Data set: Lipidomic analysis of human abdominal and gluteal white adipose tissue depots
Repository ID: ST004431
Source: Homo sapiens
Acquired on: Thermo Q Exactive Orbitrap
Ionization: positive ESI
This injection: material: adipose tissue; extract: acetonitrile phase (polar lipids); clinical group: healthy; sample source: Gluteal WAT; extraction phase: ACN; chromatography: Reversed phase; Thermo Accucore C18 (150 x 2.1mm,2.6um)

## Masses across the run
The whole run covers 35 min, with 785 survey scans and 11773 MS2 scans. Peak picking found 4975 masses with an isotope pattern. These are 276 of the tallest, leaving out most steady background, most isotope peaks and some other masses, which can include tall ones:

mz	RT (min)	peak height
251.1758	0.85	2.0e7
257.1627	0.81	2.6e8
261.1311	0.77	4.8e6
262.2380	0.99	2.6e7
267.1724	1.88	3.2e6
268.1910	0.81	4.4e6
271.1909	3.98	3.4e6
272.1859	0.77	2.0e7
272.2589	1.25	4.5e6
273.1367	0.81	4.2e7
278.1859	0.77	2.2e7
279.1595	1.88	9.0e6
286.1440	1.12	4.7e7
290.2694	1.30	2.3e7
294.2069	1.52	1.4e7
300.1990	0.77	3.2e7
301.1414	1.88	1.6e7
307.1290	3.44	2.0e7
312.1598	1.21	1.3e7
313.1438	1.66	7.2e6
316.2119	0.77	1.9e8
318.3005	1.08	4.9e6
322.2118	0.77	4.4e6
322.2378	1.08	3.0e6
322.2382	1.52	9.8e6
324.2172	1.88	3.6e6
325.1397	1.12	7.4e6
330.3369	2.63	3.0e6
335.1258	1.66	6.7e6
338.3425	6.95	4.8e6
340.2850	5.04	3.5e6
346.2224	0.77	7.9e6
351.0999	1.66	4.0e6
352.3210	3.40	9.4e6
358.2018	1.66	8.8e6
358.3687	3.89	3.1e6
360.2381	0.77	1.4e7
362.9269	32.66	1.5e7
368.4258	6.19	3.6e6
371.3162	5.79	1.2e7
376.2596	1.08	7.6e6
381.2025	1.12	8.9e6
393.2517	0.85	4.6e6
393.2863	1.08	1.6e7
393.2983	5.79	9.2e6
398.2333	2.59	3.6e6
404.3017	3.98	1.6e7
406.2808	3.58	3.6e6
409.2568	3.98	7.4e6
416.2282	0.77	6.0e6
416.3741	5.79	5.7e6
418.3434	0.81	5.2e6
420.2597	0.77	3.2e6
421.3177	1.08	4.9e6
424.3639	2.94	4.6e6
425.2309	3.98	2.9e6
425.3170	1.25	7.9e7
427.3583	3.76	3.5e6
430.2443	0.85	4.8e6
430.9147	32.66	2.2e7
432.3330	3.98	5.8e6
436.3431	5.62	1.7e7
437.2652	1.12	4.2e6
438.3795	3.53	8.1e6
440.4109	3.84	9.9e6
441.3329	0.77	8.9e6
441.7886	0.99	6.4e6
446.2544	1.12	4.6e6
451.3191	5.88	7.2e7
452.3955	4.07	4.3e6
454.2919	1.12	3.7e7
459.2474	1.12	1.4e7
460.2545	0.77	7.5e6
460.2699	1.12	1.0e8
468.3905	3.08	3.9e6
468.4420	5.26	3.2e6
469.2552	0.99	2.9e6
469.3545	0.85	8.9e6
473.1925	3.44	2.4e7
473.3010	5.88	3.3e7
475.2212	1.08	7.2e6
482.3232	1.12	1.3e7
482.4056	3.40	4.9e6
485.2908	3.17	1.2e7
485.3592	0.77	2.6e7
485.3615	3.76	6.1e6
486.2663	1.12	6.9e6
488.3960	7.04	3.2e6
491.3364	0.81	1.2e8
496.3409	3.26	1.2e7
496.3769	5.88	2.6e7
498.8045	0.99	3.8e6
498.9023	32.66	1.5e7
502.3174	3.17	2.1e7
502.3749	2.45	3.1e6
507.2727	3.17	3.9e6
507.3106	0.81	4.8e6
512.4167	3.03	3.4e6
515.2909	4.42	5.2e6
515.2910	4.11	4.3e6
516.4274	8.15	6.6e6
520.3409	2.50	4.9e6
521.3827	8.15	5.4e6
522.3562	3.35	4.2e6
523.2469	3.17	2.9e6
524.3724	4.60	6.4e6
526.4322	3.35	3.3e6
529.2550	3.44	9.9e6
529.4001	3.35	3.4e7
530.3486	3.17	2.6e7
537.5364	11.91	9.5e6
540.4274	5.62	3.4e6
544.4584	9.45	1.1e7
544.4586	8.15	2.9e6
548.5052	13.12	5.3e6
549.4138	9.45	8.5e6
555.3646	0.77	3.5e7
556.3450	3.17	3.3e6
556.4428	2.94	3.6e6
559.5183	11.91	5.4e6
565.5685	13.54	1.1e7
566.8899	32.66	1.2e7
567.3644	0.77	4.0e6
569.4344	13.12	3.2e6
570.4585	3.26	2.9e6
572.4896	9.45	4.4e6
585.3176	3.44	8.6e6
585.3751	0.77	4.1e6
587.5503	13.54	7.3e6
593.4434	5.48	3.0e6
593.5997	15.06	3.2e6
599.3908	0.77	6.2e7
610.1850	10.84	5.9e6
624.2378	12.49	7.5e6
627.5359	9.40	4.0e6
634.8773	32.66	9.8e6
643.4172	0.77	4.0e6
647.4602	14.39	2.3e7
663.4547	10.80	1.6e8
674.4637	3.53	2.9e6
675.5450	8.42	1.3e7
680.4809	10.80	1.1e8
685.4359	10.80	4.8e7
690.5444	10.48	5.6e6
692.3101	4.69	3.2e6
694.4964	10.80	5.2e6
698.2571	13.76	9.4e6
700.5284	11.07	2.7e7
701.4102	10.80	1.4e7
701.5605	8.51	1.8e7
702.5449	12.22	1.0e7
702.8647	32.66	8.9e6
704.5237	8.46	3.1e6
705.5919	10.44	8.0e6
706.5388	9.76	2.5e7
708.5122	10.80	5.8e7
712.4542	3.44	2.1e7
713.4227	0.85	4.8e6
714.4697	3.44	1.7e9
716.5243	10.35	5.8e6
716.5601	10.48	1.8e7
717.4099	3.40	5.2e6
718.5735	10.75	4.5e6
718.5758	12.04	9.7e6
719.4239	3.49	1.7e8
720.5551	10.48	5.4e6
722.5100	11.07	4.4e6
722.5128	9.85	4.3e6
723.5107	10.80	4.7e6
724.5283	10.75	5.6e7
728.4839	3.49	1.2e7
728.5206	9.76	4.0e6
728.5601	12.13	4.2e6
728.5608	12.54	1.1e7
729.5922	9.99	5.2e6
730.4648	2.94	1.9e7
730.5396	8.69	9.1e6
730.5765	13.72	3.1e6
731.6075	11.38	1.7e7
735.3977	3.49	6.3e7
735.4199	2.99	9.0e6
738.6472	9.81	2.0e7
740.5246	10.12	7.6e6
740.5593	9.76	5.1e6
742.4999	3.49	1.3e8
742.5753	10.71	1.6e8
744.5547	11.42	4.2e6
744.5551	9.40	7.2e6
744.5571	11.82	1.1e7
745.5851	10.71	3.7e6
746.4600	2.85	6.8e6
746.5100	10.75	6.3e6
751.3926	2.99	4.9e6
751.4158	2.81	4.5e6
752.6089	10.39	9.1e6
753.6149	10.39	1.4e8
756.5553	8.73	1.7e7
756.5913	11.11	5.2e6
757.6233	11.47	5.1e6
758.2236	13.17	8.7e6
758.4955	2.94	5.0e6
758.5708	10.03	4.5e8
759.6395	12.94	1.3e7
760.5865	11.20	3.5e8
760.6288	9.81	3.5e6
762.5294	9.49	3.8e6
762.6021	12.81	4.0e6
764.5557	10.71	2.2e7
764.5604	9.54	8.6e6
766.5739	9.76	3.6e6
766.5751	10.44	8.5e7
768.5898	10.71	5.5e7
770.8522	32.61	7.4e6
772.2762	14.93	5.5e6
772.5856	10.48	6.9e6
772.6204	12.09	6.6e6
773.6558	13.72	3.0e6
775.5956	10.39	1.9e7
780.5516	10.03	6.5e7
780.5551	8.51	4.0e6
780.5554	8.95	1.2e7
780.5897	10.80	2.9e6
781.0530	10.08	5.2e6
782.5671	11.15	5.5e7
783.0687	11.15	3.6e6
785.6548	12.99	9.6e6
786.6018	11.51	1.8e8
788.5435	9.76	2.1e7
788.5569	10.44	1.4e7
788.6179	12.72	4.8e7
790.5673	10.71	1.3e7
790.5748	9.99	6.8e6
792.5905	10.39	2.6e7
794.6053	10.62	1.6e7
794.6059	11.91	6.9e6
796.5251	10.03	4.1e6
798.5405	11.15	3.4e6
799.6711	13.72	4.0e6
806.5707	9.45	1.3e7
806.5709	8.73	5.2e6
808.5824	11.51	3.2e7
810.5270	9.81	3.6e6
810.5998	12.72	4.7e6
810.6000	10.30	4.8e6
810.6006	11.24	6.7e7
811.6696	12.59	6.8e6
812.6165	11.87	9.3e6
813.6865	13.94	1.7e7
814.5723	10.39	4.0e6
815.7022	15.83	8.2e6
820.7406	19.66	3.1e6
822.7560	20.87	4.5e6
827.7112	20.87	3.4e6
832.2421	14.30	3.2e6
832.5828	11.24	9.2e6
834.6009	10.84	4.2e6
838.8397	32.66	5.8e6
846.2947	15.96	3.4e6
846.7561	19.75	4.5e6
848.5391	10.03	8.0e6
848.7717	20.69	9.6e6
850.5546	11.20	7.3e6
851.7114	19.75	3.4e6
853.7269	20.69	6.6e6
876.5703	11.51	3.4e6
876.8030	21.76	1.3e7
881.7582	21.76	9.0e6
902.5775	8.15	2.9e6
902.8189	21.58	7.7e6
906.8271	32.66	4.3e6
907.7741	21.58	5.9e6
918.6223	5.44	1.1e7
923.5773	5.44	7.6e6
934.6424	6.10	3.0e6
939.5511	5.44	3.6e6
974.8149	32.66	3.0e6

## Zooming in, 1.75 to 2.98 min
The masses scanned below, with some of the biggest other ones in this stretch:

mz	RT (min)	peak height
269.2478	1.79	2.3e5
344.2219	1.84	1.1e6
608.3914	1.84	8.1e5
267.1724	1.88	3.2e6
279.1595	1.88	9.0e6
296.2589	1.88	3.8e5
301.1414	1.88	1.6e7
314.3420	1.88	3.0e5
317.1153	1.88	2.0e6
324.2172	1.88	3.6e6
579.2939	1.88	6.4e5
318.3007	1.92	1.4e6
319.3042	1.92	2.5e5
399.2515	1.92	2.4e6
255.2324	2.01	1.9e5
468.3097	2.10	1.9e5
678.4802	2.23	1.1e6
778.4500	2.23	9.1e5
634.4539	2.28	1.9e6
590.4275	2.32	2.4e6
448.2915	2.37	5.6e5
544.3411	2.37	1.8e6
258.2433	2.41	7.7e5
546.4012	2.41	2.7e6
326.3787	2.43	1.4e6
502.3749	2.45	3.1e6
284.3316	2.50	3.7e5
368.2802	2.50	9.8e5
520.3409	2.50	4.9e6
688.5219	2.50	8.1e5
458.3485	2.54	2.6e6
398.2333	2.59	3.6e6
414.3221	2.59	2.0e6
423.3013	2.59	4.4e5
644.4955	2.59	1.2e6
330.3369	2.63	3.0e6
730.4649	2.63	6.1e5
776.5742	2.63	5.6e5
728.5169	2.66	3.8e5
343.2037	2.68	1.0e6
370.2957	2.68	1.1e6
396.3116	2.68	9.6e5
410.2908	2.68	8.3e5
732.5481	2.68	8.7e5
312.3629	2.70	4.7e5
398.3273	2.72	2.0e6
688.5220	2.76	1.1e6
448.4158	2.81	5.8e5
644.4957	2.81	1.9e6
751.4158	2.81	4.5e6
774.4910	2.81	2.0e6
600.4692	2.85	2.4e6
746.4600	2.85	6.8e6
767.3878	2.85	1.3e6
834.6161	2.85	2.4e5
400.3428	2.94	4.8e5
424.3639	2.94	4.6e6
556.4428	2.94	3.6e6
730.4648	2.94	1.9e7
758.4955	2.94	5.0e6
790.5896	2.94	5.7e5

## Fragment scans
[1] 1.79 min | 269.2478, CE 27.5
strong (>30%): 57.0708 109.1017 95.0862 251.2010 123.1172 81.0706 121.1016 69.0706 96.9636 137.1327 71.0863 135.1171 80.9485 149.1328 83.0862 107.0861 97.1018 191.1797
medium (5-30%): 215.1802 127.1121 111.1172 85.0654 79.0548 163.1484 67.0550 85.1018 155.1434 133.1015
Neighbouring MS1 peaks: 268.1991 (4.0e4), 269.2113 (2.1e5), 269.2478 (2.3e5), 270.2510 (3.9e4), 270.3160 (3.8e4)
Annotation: C17H33O2+; most likely C17H32O2 as [M+H]+. No structure assigned. The spectrum may be mixed.
Peak formulas, by exact mass: m/z 57.0708 C4H9+; m/z 67.0550 C5H7+; m/z 69.0706 C5H9+; m/z 71.0863 C5H11+; m/z 79.0548 C6H7+; m/z 81.0706 C6H9+; m/z 83.0862 C6H11+; m/z 85.0654 C5H9O+; m/z 85.1018 C6H13+; m/z 95.0862 C7H11+; m/z 97.1018 C7H13+; m/z 107.0861 C8H11+; m/z 109.1017 C8H13+; m/z 111.1172 C8H15+; m/z 121.1016 C9H13+; m/z 123.1172 C9H15+; m/z 127.1121 C8H15O+; m/z 133.1015 C10H13+; m/z 135.1171 C10H15+; m/z 137.1327 C10H17+; m/z 155.1434 C10H19O+; m/z 191.1797 C14H23+

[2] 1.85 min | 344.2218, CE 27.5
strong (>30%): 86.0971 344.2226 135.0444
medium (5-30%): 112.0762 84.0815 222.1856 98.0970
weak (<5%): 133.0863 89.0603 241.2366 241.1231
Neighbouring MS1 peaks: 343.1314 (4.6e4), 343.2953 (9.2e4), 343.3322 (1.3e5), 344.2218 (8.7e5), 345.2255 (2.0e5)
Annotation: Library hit: Piperolein B; C21H29NO3; [M+H]+; O=C(CCCCCCC=Cc1ccc2c(c1)OCO2)N1CCCCC1.
Peak formulas, by exact mass: m/z 84.0815 C5H10N+ tetrahydropyridinium (piperidine type); m/z 86.0971 C5H12N+ (piece *N1CCCCC1); m/z 98.0970 C6H12N+; m/z 112.0762 C6H10NO+ (piece *C(=O)N1CCCCC1); m/z 135.0444 C8H7O2+; m/z 222.1856 C14H24NO+ (piece *C=CCCCCCCC(=O)N1CCCCC1); m/z 241.1231 C16H17O2+; m/z 344.2226 C21H30NO3+ (precursor)

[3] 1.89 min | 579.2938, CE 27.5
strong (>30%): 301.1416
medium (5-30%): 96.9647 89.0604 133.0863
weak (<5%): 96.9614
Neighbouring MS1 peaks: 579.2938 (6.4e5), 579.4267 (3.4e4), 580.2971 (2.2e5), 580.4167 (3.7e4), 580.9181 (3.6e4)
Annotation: Composition C32H44NaO8+; not identified further.
Peak formulas, by exact mass: m/z 301.1416 C16H22NaO4+

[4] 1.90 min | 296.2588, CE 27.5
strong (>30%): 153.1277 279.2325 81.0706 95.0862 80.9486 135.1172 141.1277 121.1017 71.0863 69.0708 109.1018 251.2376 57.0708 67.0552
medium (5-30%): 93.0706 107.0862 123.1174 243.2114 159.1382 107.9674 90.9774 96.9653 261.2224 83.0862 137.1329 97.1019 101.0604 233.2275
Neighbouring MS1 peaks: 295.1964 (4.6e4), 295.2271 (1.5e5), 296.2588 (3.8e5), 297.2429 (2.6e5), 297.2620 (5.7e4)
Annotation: Composition C18H34NO2+; not identified further.
Peak formulas, by exact mass: m/z 57.0708 C4H9+; m/z 67.0552 C5H7+; m/z 69.0708 C5H9+; m/z 71.0863 C5H11+; m/z 81.0706 C6H9+; m/z 83.0862 C6H11+; m/z 93.0706 C7H9+; m/z 95.0862 C7H11+; m/z 97.1019 C7H13+; m/z 101.0604 C5H9O2+; m/z 107.0862 C8H11+; m/z 109.1018 C8H13+; m/z 121.1017 C9H13+; m/z 123.1174 C9H15+; m/z 135.1172 C10H15+; m/z 137.1329 C10H17+; m/z 141.1277 C9H17O+; m/z 153.1277 C10H17O+; m/z 159.1382 C9H19O2+; m/z 233.2275 C17H29+ loss of CH5NO2; m/z 243.2114 C18H27+ loss of 2 H2O + NH3; m/z 251.2376 C17H31O+ loss of CH3NO; m/z 261.2224 C18H29O+ loss of H2O + NH3; m/z 279.2325 C18H31O2+ loss of NH3

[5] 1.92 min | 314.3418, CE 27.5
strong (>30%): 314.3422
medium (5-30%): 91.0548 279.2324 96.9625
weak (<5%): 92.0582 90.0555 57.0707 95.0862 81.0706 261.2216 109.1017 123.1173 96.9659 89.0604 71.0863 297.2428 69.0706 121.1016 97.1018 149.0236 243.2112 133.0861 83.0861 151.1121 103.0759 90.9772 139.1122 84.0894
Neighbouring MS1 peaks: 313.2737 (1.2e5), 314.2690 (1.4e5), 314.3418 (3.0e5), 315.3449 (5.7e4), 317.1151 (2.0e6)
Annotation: Small ions: 109.1017 C8H13+, 103.0759 C5H11O2+, 97.1018 C7H13+, 95.0862 C7H11+, 91.0548 C7H7+, 90.0555 C3H8NO2+, 89.0604 C4H9O2+, 83.0861 C6H11+. Commonly read as 91.0548 (benzyl or tropylium), 89.0604 (polyethylene glycol unit), though other structures fit.

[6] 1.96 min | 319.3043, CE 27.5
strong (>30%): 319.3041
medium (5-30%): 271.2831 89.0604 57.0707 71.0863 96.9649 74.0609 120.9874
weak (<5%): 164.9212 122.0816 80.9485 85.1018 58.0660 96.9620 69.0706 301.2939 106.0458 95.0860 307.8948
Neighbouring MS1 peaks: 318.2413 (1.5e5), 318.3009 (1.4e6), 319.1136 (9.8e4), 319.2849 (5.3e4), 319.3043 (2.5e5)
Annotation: Composition C18H40NO3+; not identified further. The selected precursor is its M+1 isotope peak. The spectrum may be mixed.

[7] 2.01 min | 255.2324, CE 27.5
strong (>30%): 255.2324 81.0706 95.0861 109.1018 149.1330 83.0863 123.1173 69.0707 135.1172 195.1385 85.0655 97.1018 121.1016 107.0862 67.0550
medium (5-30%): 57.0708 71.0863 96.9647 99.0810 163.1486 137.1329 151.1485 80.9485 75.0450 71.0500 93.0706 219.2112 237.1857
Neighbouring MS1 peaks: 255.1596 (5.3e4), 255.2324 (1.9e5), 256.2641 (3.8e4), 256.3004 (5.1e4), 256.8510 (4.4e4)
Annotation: Composition C16H31O2+; not identified further.
Peak formulas, by exact mass: m/z 57.0708 C4H9+; m/z 67.0550 C5H7+; m/z 69.0707 C5H9+; m/z 71.0500 C4H7O+; m/z 71.0863 C5H11+; m/z 75.0450 C3H7O2+; m/z 81.0706 C6H9+; m/z 83.0863 C6H11+; m/z 85.0655 C5H9O+; m/z 93.0706 C7H9+; m/z 95.0861 C7H11+; m/z 97.1018 C7H13+; m/z 99.0810 C6H11O+; m/z 107.0862 C8H11+; m/z 109.1018 C8H13+; m/z 121.1016 C9H13+; m/z 123.1173 C9H15+; m/z 135.1172 C10H15+; m/z 137.1329 C10H17+; m/z 151.1485 C11H19+; m/z 219.2112 C16H27+ loss of 2 H2O; m/z 255.2324 C16H31O2+ (precursor)

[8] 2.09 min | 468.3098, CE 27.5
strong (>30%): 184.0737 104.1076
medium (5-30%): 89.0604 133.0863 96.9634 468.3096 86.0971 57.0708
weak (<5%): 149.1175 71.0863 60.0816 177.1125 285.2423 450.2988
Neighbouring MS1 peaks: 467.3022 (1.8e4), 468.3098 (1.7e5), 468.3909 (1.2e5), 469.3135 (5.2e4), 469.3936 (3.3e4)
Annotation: Lipid: LPC 14:0 (C22H46NO7P, [M+H]+). The spectrum gives chain length, not branching or attachment site.
Peak formulas, by exact mass: m/z 57.0708 C4H9+; m/z 60.0816 C3H10N+; m/z 71.0863 C5H11+; m/z 86.0971 C5H12N+; m/z 89.0604 C4H9O2+; m/z 104.1076 C5H14NO+; m/z 133.0863 C6H13O3+; m/z 149.1175 C7H17O3+; m/z 177.1125 C8H17O4+; m/z 184.0737 C5H15NO4P+; m/z 468.3096 C22H47NO7P+ (precursor)

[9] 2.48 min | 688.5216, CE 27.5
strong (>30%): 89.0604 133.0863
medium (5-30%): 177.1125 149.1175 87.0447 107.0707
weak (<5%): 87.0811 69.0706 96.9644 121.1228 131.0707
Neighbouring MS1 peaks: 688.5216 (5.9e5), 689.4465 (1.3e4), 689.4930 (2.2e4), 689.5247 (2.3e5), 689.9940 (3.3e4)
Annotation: C34H74NO12+; most likely C34H70O12 as [M+NH4]+. No structure assigned. Class: Organooxygen compounds.
Structure candidates for C34H70O12 [M+NH4]+, most likely first: 0.36 CCCCCCCCCCCCOCCOCCOCCOCCOCCOCCOCCOCCOCCOCCOCCO; 0.04 CCCCCCCCCCC(C)OCCOCCOCCOCCOCCOCCOCCOCCOCCOCCOCCO (in silico); 0.60 not listed
Peak formulas, by exact mass: m/z 69.0706 C5H9+; m/z 87.0447 C4H7O2+; m/z 87.0811 C5H11O+; m/z 89.0604 C4H9O2+; m/z 107.0707 C4H11O3+; m/z 133.0863 C6H13O3+; m/z 149.1175 C7H17O3+; m/z 177.1125 C8H17O4+

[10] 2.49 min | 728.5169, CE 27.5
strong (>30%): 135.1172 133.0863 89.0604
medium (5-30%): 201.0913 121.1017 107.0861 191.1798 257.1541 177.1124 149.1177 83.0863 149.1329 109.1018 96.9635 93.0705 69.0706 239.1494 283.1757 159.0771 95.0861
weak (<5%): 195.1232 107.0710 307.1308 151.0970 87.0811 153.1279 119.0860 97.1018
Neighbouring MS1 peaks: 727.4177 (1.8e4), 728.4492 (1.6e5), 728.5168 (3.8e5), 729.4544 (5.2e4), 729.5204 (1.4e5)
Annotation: Best ion formula, uncertain: C36H74NO13+. The call may need more than this one scan.
Structure candidates for C36H70O13 [M+NH4]+, most likely first: 0.12 CCCCCCCCCC(=O)OCCOCCOCCOCCOCCOCCOCCOCCOCCOCCOC(=O)CCCCC; 0.08 CCCCC(CC)C(=O)OCCOCCOCCOCCOCCOCCOCCOCCOCCOCCOC(=O)C(CC)CCCC; 0.04 CCCCCCCC(=O)OCCOCCOCCOCCOCCOCCOCCOCCOCCOCCOC(=O)C(CC)CCCC; 0.76 not listed
Peak formulas, by exact mass: m/z 69.0706 C5H9+; m/z 83.0863 C6H11+; m/z 89.0604 C4H9O2+; m/z 93.0705 C7H9+; m/z 95.0861 C7H11+; m/z 107.0710 C4H11O3+; m/z 107.0861 C8H11+; m/z 109.1018 C8H13+; m/z 121.1017 C9H13+; m/z 133.0863 C6H13O3+; m/z 135.1172 C10H15+; m/z 149.1177 C7H17O3+; m/z 149.1329 C11H17+; m/z 151.0970 C6H15O4+; m/z 177.1124 C8H17O4+; m/z 191.1798 C14H23+; m/z 195.1232 C8H19O5+; m/z 201.0913 C13H13O2+; m/z 239.1494 C10H23O6+; m/z 257.1541 C17H21O2+; m/z 283.1757 C12H27O7+

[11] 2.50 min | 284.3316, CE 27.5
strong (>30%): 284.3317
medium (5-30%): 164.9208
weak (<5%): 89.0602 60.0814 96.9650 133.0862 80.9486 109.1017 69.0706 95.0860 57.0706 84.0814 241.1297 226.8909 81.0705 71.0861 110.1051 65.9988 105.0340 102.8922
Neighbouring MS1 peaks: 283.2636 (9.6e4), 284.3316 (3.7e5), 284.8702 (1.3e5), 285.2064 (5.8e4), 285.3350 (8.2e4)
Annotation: Best ion formula, uncertain: C19H42N+. The call may need more than this one scan.

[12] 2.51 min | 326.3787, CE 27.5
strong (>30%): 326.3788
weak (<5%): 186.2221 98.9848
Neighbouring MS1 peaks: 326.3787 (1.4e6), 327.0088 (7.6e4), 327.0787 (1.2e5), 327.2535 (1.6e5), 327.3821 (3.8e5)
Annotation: [M]+ of C22H48N: Didecyl-dimethylammonium, CCCCCCCCCC[N+](C)(C)CCCCCCCCCC, or an isomer much like it. Class: Organonitrogen compounds.
Peak formulas, by exact mass: m/z 186.2221 C12H28N+; m/z 326.3788 C22H48N+ (precursor)

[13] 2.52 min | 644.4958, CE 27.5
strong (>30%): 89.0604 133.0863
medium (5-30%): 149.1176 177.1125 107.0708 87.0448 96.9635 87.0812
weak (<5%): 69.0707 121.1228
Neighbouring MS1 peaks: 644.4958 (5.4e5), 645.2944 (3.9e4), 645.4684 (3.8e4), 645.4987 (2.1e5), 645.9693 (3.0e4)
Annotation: Tentatively CCCCCCCCCCCCOCCOCCOCCOCCOCCOCCOCCOCCOCCOCCO or a related isomer (C32H66O11, [M+NH4]+). Class: Organooxygen compounds.
Peak formulas, by exact mass: m/z 69.0707 C5H9+; m/z 87.0448 C4H7O2+; m/z 87.0812 C5H11O+; m/z 89.0604 C4H9O2+; m/z 107.0708 C4H11O3+; m/z 133.0863 C6H13O3+; m/z 149.1176 C7H17O3+; m/z 177.1125 C8H17O4+

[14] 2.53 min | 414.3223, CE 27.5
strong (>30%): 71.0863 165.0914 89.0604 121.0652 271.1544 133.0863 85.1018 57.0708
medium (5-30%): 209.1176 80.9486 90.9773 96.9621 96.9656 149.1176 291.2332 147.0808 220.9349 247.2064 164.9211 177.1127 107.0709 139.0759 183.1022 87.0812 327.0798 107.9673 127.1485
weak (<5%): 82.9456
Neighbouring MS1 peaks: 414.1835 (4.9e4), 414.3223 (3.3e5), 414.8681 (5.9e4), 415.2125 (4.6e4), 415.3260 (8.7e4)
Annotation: Tentatively nonoxynol 4, CCCCCCCCCc1ccc(OCCOCCOCCOCCO)cc1 or a related isomer (C23H40O5, [M+NH4]+).
Peak formulas, by exact mass: m/z 57.0708 C4H9+; m/z 71.0863 C5H11+; m/z 85.1018 C6H13+; m/z 87.0812 C5H11O+; m/z 107.0709 C4H11O3+; m/z 121.0652 C8H9O+; m/z 127.1485 C9H19+; m/z 139.0759 C8H11O2+; m/z 147.0808 C10H11O+; m/z 149.1176 C7H17O3+; m/z 165.0914 C10H13O2+; m/z 183.1022 C10H15O3+; m/z 209.1176 C12H17O3+; m/z 271.1544 C14H23O5+

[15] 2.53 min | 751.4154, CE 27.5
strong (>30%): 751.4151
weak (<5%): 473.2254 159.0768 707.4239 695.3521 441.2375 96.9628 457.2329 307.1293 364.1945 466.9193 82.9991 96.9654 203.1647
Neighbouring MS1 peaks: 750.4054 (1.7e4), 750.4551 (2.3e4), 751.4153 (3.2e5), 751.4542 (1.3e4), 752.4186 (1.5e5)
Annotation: Mass differences fit C4H8 to 695.3521. Small ions: 159.0768 C6H11N2O3+.

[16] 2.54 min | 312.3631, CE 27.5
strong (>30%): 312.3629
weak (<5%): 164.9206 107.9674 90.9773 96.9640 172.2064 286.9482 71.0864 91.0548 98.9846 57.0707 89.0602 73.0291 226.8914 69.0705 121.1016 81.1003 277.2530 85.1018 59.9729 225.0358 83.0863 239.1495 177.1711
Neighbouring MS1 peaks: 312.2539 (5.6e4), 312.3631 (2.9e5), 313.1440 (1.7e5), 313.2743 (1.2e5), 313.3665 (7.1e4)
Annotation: Small ions: 172.2064 C11H26N+, 91.0548 C7H7+, 89.0602 C4H9O2+, 85.1018 C6H13+, 73.0291 C3H5O2+, 69.0705 C5H9+. Commonly read as 91.0548 (benzyl or tropylium), 89.0602 (polyethylene glycol unit), though other structures fit.

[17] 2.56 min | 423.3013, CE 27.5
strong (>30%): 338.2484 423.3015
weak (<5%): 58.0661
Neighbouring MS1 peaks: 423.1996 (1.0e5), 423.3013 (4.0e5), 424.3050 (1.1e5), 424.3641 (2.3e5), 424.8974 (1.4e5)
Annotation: Level 4: C27H38N2O2 | [M+H]+.
Peak formulas, by exact mass: m/z 338.2484 C23H32NO+ loss of C4H7NO; m/z 423.3015 C27H39N2O2+ (precursor)

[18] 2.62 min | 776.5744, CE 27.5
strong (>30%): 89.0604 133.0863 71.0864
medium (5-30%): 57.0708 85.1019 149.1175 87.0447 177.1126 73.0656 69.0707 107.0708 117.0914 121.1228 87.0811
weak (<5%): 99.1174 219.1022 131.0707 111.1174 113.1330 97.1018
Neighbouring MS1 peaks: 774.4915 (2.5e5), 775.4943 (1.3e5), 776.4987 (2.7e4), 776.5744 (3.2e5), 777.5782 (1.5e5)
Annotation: C38H82NO14+; most likely C38H78O14 as [M+NH4]+. No structure assigned.
Structure candidates for C38H78O14 [M+NH4]+, most likely first: 0.47 CCCCCCCCCCCCOCCOCCOCCOCCOCCOCCOCCOCCOCCOCCOCCOCCOCCO; 0.53 not listed
Peak formulas, by exact mass: m/z 57.0708 C4H9+; m/z 69.0707 C5H9+; m/z 71.0864 C5H11+; m/z 73.0656 C4H9O+; m/z 85.1019 C6H13+; m/z 87.0447 C4H7O2+; m/z 87.0811 C5H11O+; m/z 89.0604 C4H9O2+; m/z 99.1174 C7H15+; m/z 107.0708 C4H11O3+; m/z 117.0914 C6H13O2+; m/z 131.0707 C6H11O3+; m/z 133.0863 C6H13O3+; m/z 149.1175 C7H17O3+; m/z 177.1126 C8H17O4+; m/z 219.1022 C13H15O3+

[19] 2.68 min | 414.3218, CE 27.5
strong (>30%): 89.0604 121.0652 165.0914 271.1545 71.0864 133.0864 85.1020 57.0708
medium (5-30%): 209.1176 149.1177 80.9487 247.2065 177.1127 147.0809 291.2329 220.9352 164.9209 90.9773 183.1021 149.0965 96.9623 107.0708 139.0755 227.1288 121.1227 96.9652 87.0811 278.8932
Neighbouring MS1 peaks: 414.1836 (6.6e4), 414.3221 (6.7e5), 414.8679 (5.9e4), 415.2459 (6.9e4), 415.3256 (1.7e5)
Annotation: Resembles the [M+NH4]+ spectrum of MG 18:3 (m/z 370.2952); the precursor differs by +C2H4O. Ion C23H44NO5+, neutral C23H40O5. Treat the relationship as a lead only.
Peak formulas, by exact mass: m/z 57.0708 C4H9+; m/z 71.0864 C5H11+; m/z 85.1020 C6H13+; m/z 121.0652 C8H9O+; m/z 139.0755 C8H11O2+; m/z 147.0809 C10H11O+; m/z 165.0914 C10H13O2+; m/z 183.1021 C10H15O3+; m/z 209.1176 C12H17O3+; m/z 227.1288 C12H19O4+; m/z 271.1545 C14H23O5+

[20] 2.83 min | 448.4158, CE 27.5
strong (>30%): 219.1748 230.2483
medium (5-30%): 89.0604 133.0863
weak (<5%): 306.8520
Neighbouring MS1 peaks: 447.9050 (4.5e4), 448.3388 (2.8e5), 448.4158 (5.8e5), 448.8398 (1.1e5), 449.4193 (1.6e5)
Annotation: Composition C29H54NO2+; not identified further.
Peak formulas, by exact mass: m/z 219.1748 C15H23O+; m/z 230.2483 C14H32NO+

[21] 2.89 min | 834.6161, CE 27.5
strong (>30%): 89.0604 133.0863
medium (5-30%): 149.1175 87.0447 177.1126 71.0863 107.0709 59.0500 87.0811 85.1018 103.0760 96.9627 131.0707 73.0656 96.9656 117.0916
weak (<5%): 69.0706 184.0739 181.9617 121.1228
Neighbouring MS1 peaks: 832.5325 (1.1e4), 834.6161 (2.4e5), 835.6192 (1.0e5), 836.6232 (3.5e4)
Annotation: Tentatively CCCCCCCCCCCCCOCCOCCOCCOCCOCCOCCOCCOCCOCCOCCOCCOCCOCCOCCO or a related isomer (C41H84O15, [M+NH4]+). Class: Organooxygen compounds.
Structure candidates for C41H84O15 [M+NH4]+, most likely first: 0.41 CCCCCCCCCCCCCOCCOCCOCCOCCOCCOCCOCCOCCOCCOCCOCCOCCOCCOCCO; 0.13 CC(C)CCCCCCCCCCOCCOCCOCCOCCOCCOCCOCCOCCOCCOCCOCCOCCOCCOCCO; 0.46 not listed
Peak formulas, by exact mass: m/z 59.0500 C3H7O+; m/z 69.0706 C5H9+; m/z 71.0863 C5H11+; m/z 73.0656 C4H9O+; m/z 85.1018 C6H13+; m/z 87.0447 C4H7O2+; m/z 87.0811 C5H11O+; m/z 89.0604 C4H9O2+; m/z 103.0760 C5H11O2+; m/z 107.0709 C4H11O3+; m/z 117.0916 C6H13O2+; m/z 131.0707 C6H11O3+; m/z 133.0863 C6H13O3+; m/z 149.1175 C7H17O3+; m/z 177.1126 C8H17O4+

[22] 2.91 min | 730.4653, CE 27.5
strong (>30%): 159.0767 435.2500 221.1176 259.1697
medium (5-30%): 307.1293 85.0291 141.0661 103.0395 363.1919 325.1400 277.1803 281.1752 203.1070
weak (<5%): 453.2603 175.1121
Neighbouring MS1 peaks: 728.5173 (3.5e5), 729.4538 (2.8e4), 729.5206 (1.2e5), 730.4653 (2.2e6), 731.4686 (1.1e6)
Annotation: C40H64N3O9+; most likely C40H60N2O9 as [M+NH4]+. No structure assigned. Class: Carboxylic acids and derivatives.
Structure candidates for C40H60N2O9 [M+NH4]+, most likely first: 0.14 CC(C)(C)c1cc(CCC(=O)OCCNC(=O)C(=O)NCCOC(=O)CCc2cc(C(C)(C)C)c(O)c(C(C)(C)CO)c2)cc(C(C)(C)C)c1O (in silico); 0.86 not listed
Peak formulas, by exact mass: m/z 85.0291 C4H5O2+; m/z 103.0395 C4H7O3+; m/z 141.0661 C6H9N2O2+; m/z 159.0767 C6H11N2O3+; m/z 203.1070 C13H15O2+; m/z 221.1176 C13H17O3+; m/z 259.1697 C17H23O2+; m/z 277.1803 C17H25O3+; m/z 281.1752 C16H25O4+; m/z 307.1293 C15H19N2O5+; m/z 325.1400 C15H21N2O6+; m/z 363.1919 C19H27N2O5+; m/z 435.2500 C23H35N2O6+; m/z 453.2603 C23H37N2O7+

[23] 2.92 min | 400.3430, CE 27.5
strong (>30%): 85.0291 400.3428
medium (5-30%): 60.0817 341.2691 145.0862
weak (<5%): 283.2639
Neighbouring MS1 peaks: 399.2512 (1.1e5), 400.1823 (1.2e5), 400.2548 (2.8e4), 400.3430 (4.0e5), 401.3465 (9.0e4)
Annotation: Composition C23H46NO4+; not identified further. Class: Fatty Acyls.
Peak formulas, by exact mass: m/z 60.0817 C3H10N+; m/z 85.0291 C4H5O2+; m/z 145.0862 C7H13O3+; m/z 341.2691 C20H37O4+ loss of C3H9N; m/z 400.3428 C23H46NO4+ (precursor)

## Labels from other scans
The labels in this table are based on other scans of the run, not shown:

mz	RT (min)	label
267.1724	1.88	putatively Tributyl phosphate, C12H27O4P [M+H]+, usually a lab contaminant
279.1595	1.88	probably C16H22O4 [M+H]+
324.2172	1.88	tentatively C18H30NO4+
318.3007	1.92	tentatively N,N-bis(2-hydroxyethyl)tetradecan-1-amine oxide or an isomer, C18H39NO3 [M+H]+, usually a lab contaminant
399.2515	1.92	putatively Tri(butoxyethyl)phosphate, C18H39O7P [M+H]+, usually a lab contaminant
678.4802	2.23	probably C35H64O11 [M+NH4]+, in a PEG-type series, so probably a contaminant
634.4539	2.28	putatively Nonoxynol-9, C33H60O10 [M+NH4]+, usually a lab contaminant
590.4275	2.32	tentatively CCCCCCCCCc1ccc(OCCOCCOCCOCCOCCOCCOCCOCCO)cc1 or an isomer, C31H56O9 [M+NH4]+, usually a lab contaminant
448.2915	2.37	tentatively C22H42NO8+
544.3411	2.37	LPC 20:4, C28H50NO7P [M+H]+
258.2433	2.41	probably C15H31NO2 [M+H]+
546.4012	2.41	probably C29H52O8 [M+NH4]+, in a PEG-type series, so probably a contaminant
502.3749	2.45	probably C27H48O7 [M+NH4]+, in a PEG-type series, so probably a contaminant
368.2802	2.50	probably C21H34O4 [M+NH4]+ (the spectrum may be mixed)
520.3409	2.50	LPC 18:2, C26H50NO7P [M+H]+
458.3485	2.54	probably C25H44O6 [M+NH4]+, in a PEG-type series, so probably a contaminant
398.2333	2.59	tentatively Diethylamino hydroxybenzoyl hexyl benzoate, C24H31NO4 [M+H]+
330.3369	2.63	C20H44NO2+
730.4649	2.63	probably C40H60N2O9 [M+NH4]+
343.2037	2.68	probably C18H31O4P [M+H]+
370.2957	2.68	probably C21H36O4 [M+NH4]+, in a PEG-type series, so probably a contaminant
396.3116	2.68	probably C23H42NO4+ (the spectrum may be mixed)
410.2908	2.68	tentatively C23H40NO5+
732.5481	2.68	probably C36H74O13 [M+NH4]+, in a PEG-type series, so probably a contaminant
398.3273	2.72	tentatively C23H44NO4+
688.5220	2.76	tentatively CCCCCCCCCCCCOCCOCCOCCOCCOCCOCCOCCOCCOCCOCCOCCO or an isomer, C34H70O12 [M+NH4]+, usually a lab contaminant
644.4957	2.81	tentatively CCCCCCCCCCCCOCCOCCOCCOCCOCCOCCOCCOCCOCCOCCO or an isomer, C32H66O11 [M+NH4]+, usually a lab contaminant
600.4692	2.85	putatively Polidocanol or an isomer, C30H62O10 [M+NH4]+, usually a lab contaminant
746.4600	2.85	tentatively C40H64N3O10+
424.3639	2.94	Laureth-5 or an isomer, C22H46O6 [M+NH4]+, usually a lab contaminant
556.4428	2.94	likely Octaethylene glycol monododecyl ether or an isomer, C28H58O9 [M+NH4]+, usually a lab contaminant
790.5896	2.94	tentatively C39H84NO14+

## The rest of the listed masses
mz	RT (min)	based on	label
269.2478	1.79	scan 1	probably C17H32O2 [M+H]+ (the spectrum may be mixed)
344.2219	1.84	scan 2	putatively Piperolein B, C21H29NO3 [M+H]+
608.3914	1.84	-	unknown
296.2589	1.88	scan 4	C18H34NO2+
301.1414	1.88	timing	probably [M+Na]+ of the molecule that gives 279.1595 (C16H22O4)
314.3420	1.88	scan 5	unknown
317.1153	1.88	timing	probably [M+K]+ of the molecule that gives 279.1595 (C16H22O4)
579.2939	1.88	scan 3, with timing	probably [2M+Na]+ of the molecule that gives 279.1595 (C16H22O4)
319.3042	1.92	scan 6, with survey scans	probably an isotope peak of 318.3007
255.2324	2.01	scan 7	C16H31O2+
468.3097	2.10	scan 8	LPC 14:0, C22H46NO7P [M+H]+
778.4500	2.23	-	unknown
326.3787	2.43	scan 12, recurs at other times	Didecyl-dimethylammonium or an isomer, C22H48N [M]+, usually a lab contaminant (perhaps background, or a peak's tail)
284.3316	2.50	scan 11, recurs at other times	tentatively C19H42N+ (perhaps background, or a peak's tail)
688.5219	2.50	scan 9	probably C34H70O12 [M+NH4]+
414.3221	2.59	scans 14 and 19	tentatively nonoxynol 4 or an isomer, C23H40O5 [M+NH4]+, usually a lab contaminant
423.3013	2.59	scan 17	probably C27H38N2O2 [M+H]+
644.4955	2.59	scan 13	tentatively CCCCCCCCCCCCOCCOCCOCCOCCOCCOCCOCCOCCOCCOCCO or an isomer, C32H66O11 [M+NH4]+, usually a lab contaminant
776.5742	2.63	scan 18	probably C38H78O14 [M+NH4]+, in a PEG-type series, so probably a contaminant
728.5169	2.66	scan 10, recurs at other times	tentatively C36H74NO13+ (perhaps background, or a peak's tail)
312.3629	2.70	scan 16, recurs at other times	unknown (perhaps background, or a peak's tail)
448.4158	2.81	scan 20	C29H54NO2+
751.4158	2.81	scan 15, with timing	probably [M+Na]+ of the molecule that gives 746.4600 (tentatively C40H60N2O10)
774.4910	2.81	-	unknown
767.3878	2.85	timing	probably [M+K]+ of the molecule that gives 746.4600 (tentatively C40H60N2O10)
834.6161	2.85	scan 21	tentatively CCCCCCCCCCCCCOCCOCCOCCOCCOCCOCCOCCOCCOCCOCCOCCOCCOCCOCCO or an isomer, C41H84O15 [M+NH4]+, usually a lab contaminant
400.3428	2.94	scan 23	C23H46NO4+
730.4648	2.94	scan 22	probably C40H60N2O9 [M+NH4]+
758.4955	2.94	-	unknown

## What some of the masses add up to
- At 1.88 min, 4 masses probably come from one molecule, C16H22O4: 279.1595 [M+H]+, 301.1414 [M+Na]+, 317.1153 [M+K]+ and 579.2939 [2M+Na]+.
- At 2.85 min, 3 masses probably come from one molecule, C40H60N2O10: 746.4600 [M+NH4]+, 751.4158 [M+Na]+ and 767.3878 [M+K]+.